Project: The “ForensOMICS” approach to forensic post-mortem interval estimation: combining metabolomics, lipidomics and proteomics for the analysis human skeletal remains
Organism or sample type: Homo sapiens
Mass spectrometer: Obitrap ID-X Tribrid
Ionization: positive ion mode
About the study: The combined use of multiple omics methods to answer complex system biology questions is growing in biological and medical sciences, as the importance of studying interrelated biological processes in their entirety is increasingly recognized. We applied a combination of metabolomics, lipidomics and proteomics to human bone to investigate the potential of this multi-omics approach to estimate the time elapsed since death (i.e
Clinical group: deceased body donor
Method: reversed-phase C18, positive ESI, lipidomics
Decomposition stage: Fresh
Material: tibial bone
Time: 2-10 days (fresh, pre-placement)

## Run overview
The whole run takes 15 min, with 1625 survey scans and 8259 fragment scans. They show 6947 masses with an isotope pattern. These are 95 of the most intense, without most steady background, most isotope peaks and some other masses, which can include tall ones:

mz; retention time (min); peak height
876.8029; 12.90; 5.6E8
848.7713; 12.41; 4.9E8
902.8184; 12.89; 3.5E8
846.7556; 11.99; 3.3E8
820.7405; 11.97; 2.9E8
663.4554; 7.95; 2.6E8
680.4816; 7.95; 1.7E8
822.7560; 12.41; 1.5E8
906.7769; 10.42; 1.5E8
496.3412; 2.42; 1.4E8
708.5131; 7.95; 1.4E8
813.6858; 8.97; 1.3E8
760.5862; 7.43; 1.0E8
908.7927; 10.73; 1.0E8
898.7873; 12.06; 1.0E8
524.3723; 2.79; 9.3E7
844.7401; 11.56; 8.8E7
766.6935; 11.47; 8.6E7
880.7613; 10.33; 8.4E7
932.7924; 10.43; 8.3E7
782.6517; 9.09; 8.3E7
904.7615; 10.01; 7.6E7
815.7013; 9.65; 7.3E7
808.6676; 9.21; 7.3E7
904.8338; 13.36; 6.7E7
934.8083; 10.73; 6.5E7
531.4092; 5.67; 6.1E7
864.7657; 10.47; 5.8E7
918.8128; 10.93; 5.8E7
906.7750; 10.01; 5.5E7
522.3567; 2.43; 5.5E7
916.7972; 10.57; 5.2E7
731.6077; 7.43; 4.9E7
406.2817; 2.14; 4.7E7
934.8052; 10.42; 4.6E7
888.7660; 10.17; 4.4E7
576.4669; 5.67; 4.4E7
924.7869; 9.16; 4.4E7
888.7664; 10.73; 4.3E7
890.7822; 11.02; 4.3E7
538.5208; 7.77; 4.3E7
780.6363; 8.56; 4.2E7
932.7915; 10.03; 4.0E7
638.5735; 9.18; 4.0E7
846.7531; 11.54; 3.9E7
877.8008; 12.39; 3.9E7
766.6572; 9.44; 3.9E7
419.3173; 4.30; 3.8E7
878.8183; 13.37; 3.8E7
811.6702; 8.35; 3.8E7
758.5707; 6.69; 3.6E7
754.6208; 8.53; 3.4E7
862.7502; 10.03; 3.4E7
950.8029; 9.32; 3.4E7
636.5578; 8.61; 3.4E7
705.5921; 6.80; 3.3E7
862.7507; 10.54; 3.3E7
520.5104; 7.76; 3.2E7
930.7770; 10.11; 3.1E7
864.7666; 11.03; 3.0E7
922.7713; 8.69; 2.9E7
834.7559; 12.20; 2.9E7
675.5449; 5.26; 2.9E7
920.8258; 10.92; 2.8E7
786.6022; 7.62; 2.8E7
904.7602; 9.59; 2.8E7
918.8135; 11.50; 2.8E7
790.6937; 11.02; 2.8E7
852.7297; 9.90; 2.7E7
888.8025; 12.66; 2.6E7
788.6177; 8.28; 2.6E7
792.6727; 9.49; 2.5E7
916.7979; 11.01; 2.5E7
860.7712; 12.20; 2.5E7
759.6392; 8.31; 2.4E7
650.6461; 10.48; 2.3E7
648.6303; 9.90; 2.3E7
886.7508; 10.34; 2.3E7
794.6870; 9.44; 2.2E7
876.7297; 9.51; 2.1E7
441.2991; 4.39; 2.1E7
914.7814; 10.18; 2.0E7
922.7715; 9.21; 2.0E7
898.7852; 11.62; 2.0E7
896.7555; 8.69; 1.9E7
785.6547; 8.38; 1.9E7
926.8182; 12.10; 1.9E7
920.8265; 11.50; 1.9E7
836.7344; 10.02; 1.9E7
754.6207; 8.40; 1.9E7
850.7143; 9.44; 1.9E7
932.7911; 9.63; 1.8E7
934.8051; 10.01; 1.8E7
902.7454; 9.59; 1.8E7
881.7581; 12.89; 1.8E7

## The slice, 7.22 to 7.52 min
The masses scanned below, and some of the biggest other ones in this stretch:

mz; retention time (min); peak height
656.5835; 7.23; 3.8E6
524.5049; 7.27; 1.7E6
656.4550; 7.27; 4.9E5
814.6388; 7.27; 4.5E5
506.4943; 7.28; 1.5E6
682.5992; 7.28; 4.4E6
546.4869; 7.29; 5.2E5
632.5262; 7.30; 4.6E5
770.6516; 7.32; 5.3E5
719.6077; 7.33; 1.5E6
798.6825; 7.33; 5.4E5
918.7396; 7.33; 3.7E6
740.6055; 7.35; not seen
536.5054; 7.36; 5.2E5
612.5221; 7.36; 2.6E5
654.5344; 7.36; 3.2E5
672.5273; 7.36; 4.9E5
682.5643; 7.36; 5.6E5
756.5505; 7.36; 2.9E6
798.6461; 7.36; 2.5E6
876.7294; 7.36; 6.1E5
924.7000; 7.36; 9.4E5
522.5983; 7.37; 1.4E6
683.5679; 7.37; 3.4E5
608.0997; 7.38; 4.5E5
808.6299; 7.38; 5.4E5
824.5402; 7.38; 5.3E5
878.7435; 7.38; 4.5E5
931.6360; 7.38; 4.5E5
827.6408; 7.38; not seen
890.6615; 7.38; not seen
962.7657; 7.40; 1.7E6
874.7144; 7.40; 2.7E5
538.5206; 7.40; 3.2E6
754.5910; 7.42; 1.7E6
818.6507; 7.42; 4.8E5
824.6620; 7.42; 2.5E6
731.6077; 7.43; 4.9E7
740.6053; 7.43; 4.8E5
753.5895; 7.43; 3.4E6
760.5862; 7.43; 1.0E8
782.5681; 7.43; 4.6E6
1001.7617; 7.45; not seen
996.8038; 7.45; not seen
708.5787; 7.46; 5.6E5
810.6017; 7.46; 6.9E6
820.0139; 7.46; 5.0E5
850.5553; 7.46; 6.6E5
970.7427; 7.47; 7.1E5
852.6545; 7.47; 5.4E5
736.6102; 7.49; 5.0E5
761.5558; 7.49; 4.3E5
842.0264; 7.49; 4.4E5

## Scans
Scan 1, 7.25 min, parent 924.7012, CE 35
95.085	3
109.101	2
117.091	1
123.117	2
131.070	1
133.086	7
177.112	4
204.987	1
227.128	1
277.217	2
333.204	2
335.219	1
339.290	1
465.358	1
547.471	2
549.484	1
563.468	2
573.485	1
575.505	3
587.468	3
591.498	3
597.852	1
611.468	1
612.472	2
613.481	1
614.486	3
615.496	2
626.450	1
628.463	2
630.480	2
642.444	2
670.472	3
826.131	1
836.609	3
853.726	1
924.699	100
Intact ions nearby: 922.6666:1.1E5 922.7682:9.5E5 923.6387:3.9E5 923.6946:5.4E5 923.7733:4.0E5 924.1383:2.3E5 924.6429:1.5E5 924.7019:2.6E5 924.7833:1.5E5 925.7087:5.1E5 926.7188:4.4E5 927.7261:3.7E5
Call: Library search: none. No formula scored well. Small ions: 123.117 C9H15+, 117.091 C6H13O2+, 109.101 C8H13+, 95.085 C7H11+. The spectrum may be mixed.

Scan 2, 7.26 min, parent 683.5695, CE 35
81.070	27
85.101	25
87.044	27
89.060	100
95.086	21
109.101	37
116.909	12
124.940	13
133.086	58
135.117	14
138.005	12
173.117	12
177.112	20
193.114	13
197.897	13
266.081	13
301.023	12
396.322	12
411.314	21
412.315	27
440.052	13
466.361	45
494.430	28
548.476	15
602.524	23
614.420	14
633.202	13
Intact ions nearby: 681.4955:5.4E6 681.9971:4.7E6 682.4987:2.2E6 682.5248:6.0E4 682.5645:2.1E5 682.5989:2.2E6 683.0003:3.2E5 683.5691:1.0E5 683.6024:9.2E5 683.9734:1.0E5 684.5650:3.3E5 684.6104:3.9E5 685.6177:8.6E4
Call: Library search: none. No formula scored well. Small ions: 135.117 C10H15+, 109.101 C8H13+, 95.086 C7H11+, 89.060 C4H9O2+, 87.044 C4H7O2+, 85.101 C6H13+, 81.070 C6H9+. Often a marker: 89.060 (polyethylene glycol unit); isomers are possible. The spectrum may be mixed.

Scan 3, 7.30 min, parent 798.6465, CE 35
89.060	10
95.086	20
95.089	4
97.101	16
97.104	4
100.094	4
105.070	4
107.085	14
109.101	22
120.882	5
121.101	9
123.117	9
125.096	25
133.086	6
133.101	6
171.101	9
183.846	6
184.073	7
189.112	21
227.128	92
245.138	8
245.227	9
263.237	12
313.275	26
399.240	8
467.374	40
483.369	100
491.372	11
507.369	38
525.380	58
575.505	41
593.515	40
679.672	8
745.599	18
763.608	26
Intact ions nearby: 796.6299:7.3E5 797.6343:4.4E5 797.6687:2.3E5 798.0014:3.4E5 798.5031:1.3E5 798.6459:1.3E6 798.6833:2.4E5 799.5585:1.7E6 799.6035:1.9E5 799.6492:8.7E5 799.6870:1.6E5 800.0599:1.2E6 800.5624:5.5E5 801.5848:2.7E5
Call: Best ion formula, uncertain: C46H88NO9+.
Annotated peaks:
763.608 C46H83O8+ (H2O + NH3 lost)
745.599 C46H81O7+ (2 H2O + NH3 lost)
593.515 C37H69O5+
575.505 C37H67O4+
525.380 C30H53O7+
483.369 C28H51O6+
467.374 C28H51O5+
313.275 C19H37O3+
263.237 C18H31O+
245.227 C18H29+
245.138 C12H21O5+
227.128 C12H19O4+
189.112 C9H17O4+
171.101 C9H15O3+
125.096 C8H13O+
123.117 C9H15+
121.101 C9H13+
109.101 C8H13+
107.085 C8H11+
105.070 C8H9+
97.101 C7H13+
95.086 C7H11+

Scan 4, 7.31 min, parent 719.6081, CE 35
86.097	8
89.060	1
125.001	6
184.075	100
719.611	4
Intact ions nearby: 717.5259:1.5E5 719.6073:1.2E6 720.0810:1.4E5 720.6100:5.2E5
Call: Ion C40H84N2O6P+, likely [M+H]+ of C40H83N2O6P; structure open. Likely class: Sphingolipids.
Annotated peaks:
719.611 C40H84N2O6P+ (precursor)
184.075 C12H10NO+
125.001 C2H6O4P+
86.097 C5H12N+

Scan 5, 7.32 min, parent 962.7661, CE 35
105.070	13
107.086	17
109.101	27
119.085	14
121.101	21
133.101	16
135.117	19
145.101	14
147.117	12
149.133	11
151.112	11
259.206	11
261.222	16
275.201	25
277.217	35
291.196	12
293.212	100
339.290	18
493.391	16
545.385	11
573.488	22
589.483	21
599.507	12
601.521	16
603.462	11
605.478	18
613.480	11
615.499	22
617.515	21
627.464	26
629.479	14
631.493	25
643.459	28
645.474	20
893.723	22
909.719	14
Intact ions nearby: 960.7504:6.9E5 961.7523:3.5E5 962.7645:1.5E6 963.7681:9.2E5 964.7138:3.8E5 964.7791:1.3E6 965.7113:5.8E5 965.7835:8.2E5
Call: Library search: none. No formula scored well. Small ions: 151.112 C10H15O+, 149.133 C11H17+, 147.117 C11H15+, 145.101 C11H13+, 135.117 C10H15+, 121.101 C9H13+, 119.085 C9H11+, 109.101 C8H13+, 107.086 C8H11+, 105.070 C8H9+.

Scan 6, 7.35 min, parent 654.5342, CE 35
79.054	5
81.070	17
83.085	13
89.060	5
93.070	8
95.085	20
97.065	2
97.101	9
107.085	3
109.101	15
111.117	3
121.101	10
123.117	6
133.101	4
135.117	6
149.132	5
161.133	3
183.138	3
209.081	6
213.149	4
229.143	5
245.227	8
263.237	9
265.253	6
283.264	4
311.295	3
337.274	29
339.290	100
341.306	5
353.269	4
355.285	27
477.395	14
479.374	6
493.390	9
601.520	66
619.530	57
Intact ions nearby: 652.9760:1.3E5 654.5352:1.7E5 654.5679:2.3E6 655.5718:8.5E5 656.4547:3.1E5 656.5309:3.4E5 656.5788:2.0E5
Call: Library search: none. No formula scored well. Small ions: 135.117 C10H15+, 123.117 C9H15+, 121.101 C9H13+, 109.101 C8H13+, 97.101 C7H13+, 95.085 C7H11+, 93.070 C7H9+, 89.060 C4H9O2+, 83.085 C6H11+, 81.070 C6H9+. The spectrum may be mixed.

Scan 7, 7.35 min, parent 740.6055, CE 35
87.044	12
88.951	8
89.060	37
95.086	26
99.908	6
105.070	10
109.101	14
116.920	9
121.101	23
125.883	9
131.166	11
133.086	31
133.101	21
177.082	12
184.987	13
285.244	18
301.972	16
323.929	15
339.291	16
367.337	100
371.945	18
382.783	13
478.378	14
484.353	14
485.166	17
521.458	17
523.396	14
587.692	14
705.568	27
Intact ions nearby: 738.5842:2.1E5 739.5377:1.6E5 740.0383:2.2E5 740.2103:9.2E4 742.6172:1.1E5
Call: Best ion formula, uncertain: C43H82NO8+.
Annotated peaks:
705.568 C43H77O7+ (H2O + NH3 lost)
521.458 C33H61O4+
367.337 C27H43+
339.291 C21H39O3+
285.244 C20H31N+•
121.101 C9H13+
109.101 C8H13+
105.070 C8H9+
95.086 C7H11+
87.044 C4H7O2+

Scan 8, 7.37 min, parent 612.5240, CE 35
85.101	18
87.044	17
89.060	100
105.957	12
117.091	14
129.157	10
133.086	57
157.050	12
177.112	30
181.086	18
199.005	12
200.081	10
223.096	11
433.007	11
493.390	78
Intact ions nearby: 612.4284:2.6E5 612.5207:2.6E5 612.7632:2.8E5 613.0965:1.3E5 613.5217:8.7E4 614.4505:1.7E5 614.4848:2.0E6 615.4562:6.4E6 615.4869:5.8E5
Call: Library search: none. No formula scored well. Small ions: 117.091 C6H13O2+, 89.060 C4H9O2+, 87.044 C4H7O2+, 85.101 C6H13+. Often a marker: 89.060 (polyethylene glycol unit); isomers are possible. The spectrum may be mixed.

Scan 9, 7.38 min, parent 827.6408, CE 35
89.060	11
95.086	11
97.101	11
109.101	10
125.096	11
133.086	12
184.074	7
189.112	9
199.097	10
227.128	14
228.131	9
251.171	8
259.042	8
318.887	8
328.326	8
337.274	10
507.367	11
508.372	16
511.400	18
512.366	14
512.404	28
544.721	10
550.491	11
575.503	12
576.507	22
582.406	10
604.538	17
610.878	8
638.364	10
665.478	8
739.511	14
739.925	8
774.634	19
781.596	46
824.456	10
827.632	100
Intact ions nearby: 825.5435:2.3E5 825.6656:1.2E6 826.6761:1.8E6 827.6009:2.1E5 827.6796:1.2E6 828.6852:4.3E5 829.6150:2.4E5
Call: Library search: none. No formula scored well. Mass differences fit C2H6O to 781.596. Small ions: 125.096 C8H13O+, 109.101 C8H13+, 97.101 C7H13+, 95.086 C7H11+, 89.060 C4H9O2+. Often a marker: 89.060 (polyethylene glycol unit); isomers are possible.

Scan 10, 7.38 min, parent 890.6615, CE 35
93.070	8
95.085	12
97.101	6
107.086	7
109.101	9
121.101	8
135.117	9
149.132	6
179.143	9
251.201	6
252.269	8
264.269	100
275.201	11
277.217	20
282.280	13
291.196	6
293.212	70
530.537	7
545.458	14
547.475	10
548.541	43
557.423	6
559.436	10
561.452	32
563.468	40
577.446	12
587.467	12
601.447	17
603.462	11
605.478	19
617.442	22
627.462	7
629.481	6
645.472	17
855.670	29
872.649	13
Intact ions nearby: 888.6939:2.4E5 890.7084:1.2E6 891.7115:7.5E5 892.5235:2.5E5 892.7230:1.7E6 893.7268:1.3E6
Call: Ion C48H92NO13+, likely [M+H]+ of C48H91NO13; structure open. Likely class: Sphingolipids. A better scan would help confirm this.
Annotated peaks:
872.649 C48H90NO12+ (H2O lost)
563.468 C35H63O5+
548.541 C36H70NO2+
547.475 C35H63O4+
293.212 C18H29O3+
291.196 C18H27O3+
282.280 C18H36NO+
277.217 C18H29O2+
275.201 C18H27O2+
264.269 C18H34N+
252.269 C17H34N+
251.201 C16H27O2+
179.143 C12H19O+
149.132 C11H17+
135.117 C10H15+
121.101 C9H13+
109.101 C8H13+
107.086 C8H11+
97.101 C7H13+
95.085 C7H11+
93.070 C7H9+

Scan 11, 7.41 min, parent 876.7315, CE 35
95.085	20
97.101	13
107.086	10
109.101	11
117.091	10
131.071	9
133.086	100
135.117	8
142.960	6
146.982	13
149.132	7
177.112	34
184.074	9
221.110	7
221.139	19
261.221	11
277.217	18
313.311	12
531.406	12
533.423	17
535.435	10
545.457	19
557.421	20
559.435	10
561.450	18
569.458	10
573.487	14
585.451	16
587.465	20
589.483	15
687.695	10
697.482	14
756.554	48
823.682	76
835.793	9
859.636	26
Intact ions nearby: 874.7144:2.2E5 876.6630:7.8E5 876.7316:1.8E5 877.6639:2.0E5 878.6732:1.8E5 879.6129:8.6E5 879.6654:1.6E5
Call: Best ion formula, uncertain: C53H98NO8+. The spectrum may be mixed.
Annotated peaks:
823.682 C53H91O6+ (2 H2O + NH3 lost)
589.483 C37H65O5+
587.465 C37H63O5+
573.487 C37H65O4+
561.450 C35H61O5+
559.435 C35H59O5+
545.457 C35H61O4+
535.435 C33H59O5+
533.423 C33H57O5+
531.406 C33H55O5+
313.311 C20H41O2+
277.217 C18H29O2+
261.221 C18H29O+
149.132 C11H17+
135.117 C10H15+
131.071 C6H11O3+
117.091 C6H13O2+
109.101 C8H13+
107.086 C8H11+
97.101 C7H13+
95.085 C7H11+

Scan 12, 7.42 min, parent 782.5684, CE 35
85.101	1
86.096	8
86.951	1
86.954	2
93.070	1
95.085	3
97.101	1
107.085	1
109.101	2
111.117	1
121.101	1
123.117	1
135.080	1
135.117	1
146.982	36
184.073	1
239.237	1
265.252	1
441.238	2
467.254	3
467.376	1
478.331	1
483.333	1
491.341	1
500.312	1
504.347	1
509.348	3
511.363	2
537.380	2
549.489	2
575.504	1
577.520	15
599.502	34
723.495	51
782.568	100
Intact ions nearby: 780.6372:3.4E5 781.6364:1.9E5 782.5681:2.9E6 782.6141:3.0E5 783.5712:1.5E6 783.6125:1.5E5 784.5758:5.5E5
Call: Best ion formula, uncertain: C42H82NNaO8P+. Likely class: Glycerophospholipids.
Annotated peaks:
782.568 C42H82NNaO8P+ (precursor)
723.495 C39H73NaO8P+ (C3H9N lost)
577.520 C37H69O4+
549.489 C35H65O4+
467.254 C23H41NaO6P+
146.982 C2H5NaO4P+
109.101 C8H13+
95.085 C7H11+
86.096 C5H12N+

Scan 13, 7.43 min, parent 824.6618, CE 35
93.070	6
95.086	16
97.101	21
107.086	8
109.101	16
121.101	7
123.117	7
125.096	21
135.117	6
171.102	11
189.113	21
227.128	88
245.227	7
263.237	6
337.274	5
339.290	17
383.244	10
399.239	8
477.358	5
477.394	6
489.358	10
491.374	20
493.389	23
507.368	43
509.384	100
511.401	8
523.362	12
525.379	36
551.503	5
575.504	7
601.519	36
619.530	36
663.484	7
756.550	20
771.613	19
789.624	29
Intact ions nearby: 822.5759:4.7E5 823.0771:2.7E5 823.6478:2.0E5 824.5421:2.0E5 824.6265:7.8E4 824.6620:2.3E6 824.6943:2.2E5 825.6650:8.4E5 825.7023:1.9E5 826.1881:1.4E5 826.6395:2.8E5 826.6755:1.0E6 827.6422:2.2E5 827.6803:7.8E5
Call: Best ion formula, uncertain: C48H90NO9+.
Annotated peaks:
789.624 C48H85O8+ (H2O + NH3 lost)
771.613 C48H83O7+ (2 H2O + NH3 lost)
619.530 C39H71O5+
601.519 C39H69O4+
575.504 C37H67O4+
551.503 C35H67O4+
525.379 C30H53O7+
523.362 C30H51O7+
511.401 C30H55O6+
509.384 C30H53O6+
507.368 C30H51O6+
493.389 C30H53O5+
491.374 C30H51O5+
477.394 C30H53O4+
477.358 C29H49O5+
399.239 C21H35O7+
383.244 C21H35O6+
339.290 C21H39O3+
337.274 C21H37O3+
263.237 C18H31O+
245.227 C18H29+
227.128 C12H19O4+
189.113 C9H17O4+
171.102 C9H15O3+
135.117 C10H15+
125.096 C8H13O+
123.117 C9H15+
121.101 C9H13+
109.101 C8H13+
107.086 C8H11+
97.101 C7H13+
95.086 C7H11+
93.070 C7H9+

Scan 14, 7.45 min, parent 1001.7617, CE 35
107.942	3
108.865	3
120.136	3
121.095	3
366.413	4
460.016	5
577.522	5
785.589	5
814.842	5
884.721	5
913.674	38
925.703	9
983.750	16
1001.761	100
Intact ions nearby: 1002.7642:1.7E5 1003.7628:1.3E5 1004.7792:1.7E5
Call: Best ion formula, uncertain: C65H102NaO6+. This ion alone may not settle the call.

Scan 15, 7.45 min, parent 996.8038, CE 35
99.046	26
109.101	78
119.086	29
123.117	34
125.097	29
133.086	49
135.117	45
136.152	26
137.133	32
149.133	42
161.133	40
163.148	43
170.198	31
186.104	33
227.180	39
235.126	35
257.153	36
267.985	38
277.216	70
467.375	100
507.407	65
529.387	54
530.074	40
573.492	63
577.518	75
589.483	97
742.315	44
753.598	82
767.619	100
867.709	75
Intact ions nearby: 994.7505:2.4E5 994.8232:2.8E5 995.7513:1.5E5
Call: Best ion formula, uncertain: C65H106NO6+. Likely class: Glycerolipids.
Annotated peaks:
867.709 C58H93NO4+•
767.619 C49H83O6+
589.483 C37H65O5+
577.518 C37H69O4+
573.492 C40H63NO+•
507.407 C34H53NO2+•
467.375 C28H51O5+
277.216 C18H29O2+
227.180 C17H23+
186.104 C13H14O+•
163.148 C12H19+
161.133 C12H17+
149.133 C11H17+
137.133 C10H17+
135.117 C10H15+
125.097 C8H13O+
123.117 C9H15+
119.086 C9H11+
109.101 C8H13+

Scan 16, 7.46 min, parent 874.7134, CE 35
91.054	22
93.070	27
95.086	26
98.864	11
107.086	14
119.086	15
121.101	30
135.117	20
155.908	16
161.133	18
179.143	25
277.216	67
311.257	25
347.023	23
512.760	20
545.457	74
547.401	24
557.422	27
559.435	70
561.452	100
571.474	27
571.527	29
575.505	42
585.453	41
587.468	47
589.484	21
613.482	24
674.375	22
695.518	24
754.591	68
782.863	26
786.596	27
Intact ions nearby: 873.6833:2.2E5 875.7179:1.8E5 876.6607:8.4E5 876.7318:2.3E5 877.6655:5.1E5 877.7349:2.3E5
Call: Best ion formula, uncertain: C53H96NO8+.
Annotated peaks:
613.482 C39H65O5+
589.484 C37H65O5+
587.468 C37H63O5+
585.453 C37H61O5+
575.505 C37H67O4+
571.527 C35H71O5+
571.474 C37H63O4+
561.452 C35H61O5+
559.435 C35H59O5+
557.422 C35H57O5+
547.401 C33H55O6+
545.457 C35H61O4+
311.257 C19H35O3+
277.216 C18H29O2+
179.143 C12H19O+
161.133 C12H17+
135.117 C10H15+
121.101 C9H13+
119.086 C9H11+
107.086 C8H11+
95.086 C7H11+
93.070 C7H9+
91.054 C7H7+

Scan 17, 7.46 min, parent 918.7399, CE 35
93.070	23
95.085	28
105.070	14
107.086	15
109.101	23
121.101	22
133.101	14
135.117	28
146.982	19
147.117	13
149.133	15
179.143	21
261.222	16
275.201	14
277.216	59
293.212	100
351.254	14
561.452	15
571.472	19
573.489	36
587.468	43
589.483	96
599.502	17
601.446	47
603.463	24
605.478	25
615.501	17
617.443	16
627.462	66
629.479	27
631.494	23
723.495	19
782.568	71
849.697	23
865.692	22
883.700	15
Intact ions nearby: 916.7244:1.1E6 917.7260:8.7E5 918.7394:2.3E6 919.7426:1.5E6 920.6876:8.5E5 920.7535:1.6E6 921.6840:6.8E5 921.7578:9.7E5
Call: Best ion formula, uncertain: C55H100NO9+.
Annotated peaks:
883.700 C55H95O8+ (H2O + NH3 lost)
865.692 C55H93O7+ (2 H2O + NH3 lost)
631.494 C39H67O6+
629.479 C39H65O6+
617.443 C37H61O7+
615.501 C39H67O5+
605.478 C37H65O6+
603.463 C37H63O6+
601.446 C37H61O6+
599.502 C39H67O4+
589.483 C37H65O5+
587.468 C37H63O5+
573.489 C37H65O4+
571.472 C37H63O4+
561.452 C35H61O5+
351.254 C21H35O4+
293.212 C18H29O3+
277.216 C18H29O2+
275.201 C18H27O2+
261.222 C18H29O+
179.143 C12H19O+
149.133 C11H17+
147.117 C11H15+
135.117 C10H15+
121.101 C9H13+
109.101 C8H13+
107.086 C8H11+
105.070 C8H9+
95.085 C7H11+
93.070 C7H9+

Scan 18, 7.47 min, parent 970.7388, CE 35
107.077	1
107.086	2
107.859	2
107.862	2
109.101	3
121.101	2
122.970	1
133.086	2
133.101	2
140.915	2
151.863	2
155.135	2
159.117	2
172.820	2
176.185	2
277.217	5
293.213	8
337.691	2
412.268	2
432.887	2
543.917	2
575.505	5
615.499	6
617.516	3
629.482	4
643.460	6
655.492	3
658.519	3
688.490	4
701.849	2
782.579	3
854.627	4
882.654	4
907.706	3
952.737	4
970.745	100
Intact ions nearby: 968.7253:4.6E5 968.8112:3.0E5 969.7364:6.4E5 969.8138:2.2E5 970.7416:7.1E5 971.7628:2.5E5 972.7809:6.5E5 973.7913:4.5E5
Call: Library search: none. No formula scored well. Small ions: 159.117 C12H15+, 121.101 C9H13+, 109.101 C8H13+, 107.086 C8H11+.

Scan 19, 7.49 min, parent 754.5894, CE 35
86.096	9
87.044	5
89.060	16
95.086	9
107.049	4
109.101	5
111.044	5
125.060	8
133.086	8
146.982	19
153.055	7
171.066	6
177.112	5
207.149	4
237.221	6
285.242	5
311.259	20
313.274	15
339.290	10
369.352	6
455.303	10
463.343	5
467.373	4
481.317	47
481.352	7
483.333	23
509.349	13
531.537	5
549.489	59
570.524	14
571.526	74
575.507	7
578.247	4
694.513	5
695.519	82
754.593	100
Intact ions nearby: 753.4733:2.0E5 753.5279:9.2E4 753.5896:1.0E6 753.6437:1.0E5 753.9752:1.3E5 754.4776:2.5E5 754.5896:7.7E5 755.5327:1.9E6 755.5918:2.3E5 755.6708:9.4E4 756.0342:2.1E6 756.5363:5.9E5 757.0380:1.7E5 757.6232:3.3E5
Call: Ion formula C41H83N2NaO6P+; adduct and structure open. Likely class: Sphingolipids. What was isolated is the M+1 isotope of that ion.

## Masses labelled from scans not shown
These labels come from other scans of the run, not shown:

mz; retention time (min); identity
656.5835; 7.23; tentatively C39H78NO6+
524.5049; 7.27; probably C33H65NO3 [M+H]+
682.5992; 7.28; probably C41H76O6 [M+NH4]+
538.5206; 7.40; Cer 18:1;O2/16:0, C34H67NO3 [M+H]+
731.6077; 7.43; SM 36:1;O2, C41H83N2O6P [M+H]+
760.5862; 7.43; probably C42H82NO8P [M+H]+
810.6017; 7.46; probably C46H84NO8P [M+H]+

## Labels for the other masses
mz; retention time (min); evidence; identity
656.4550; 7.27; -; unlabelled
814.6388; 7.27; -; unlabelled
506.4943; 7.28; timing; probably [M+H-H2O]+ of the molecule that gives 524.5049 (C33H65NO3)
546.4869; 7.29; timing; probably [M+Na]+ of the molecule that gives 524.5049 (C33H65NO3)
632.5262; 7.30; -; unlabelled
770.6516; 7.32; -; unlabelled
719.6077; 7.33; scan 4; probably C40H83N2O6P [M+H]+
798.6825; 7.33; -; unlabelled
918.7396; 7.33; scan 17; tentatively C55H100NO9+
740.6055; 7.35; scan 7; tentatively C43H82NO8+ (not in the survey scan, so doubtful)
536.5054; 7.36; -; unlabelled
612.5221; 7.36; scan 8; unlabelled
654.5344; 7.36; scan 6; unlabelled
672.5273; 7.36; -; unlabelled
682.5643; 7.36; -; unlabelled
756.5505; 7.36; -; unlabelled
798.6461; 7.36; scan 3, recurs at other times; tentatively C46H88NO9+ (perhaps background, or a peak's tail)
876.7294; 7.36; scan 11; tentatively C53H98NO8+ (the spectrum may be mixed)
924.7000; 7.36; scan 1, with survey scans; probably an isotope peak of 923.6949
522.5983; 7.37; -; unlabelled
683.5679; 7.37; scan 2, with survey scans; probably an isotope peak of 682.5643
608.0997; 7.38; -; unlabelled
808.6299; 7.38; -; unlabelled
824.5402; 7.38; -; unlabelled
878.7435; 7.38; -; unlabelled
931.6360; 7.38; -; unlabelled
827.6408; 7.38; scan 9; unlabelled
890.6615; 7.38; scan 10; probably C48H91NO13 [M+H]+ (not in the survey scan, so doubtful)
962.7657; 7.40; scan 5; unlabelled
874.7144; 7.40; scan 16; tentatively C53H96NO8+
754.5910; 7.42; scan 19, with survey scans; probably an isotope peak of 753.5895
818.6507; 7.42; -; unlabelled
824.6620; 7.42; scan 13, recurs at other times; tentatively C48H90NO9+ (perhaps background, or a peak's tail)
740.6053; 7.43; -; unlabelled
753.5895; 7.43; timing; probably [M+Na]+ of the molecule that gives 731.6077 (SM 36:1;O2)
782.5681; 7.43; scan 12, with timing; probably [M+Na]+ of the molecule that gives 760.5862 (C42H82NO8P)
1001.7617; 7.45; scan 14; tentatively C65H102NaO6+ (not in the survey scan, so doubtful)
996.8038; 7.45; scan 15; tentatively C65H106NO6+ (not in the survey scan, so doubtful)
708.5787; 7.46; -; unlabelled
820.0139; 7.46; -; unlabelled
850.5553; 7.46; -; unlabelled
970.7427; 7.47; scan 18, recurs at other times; unlabelled (perhaps background, or a peak's tail)
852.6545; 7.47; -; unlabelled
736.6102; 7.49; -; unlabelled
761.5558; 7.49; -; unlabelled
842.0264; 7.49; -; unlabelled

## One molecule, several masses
- At 7.27 min, 3 masses probably come from one molecule, C33H65NO3: 524.5049 [M+H]+, 546.4869 [M+Na]+ and 506.4943 [M+H-H2O]+.
- At 7.43 min, 2 masses probably come from one molecule, SM 36:1;O2 (C41H83N2O6P): 731.6077 [M+H]+ and 753.5895 [M+Na]+.
- At 7.43 min, 2 masses probably come from one molecule, C42H82NO8P: 760.5862 [M+H]+ and 782.5681 [M+Na]+.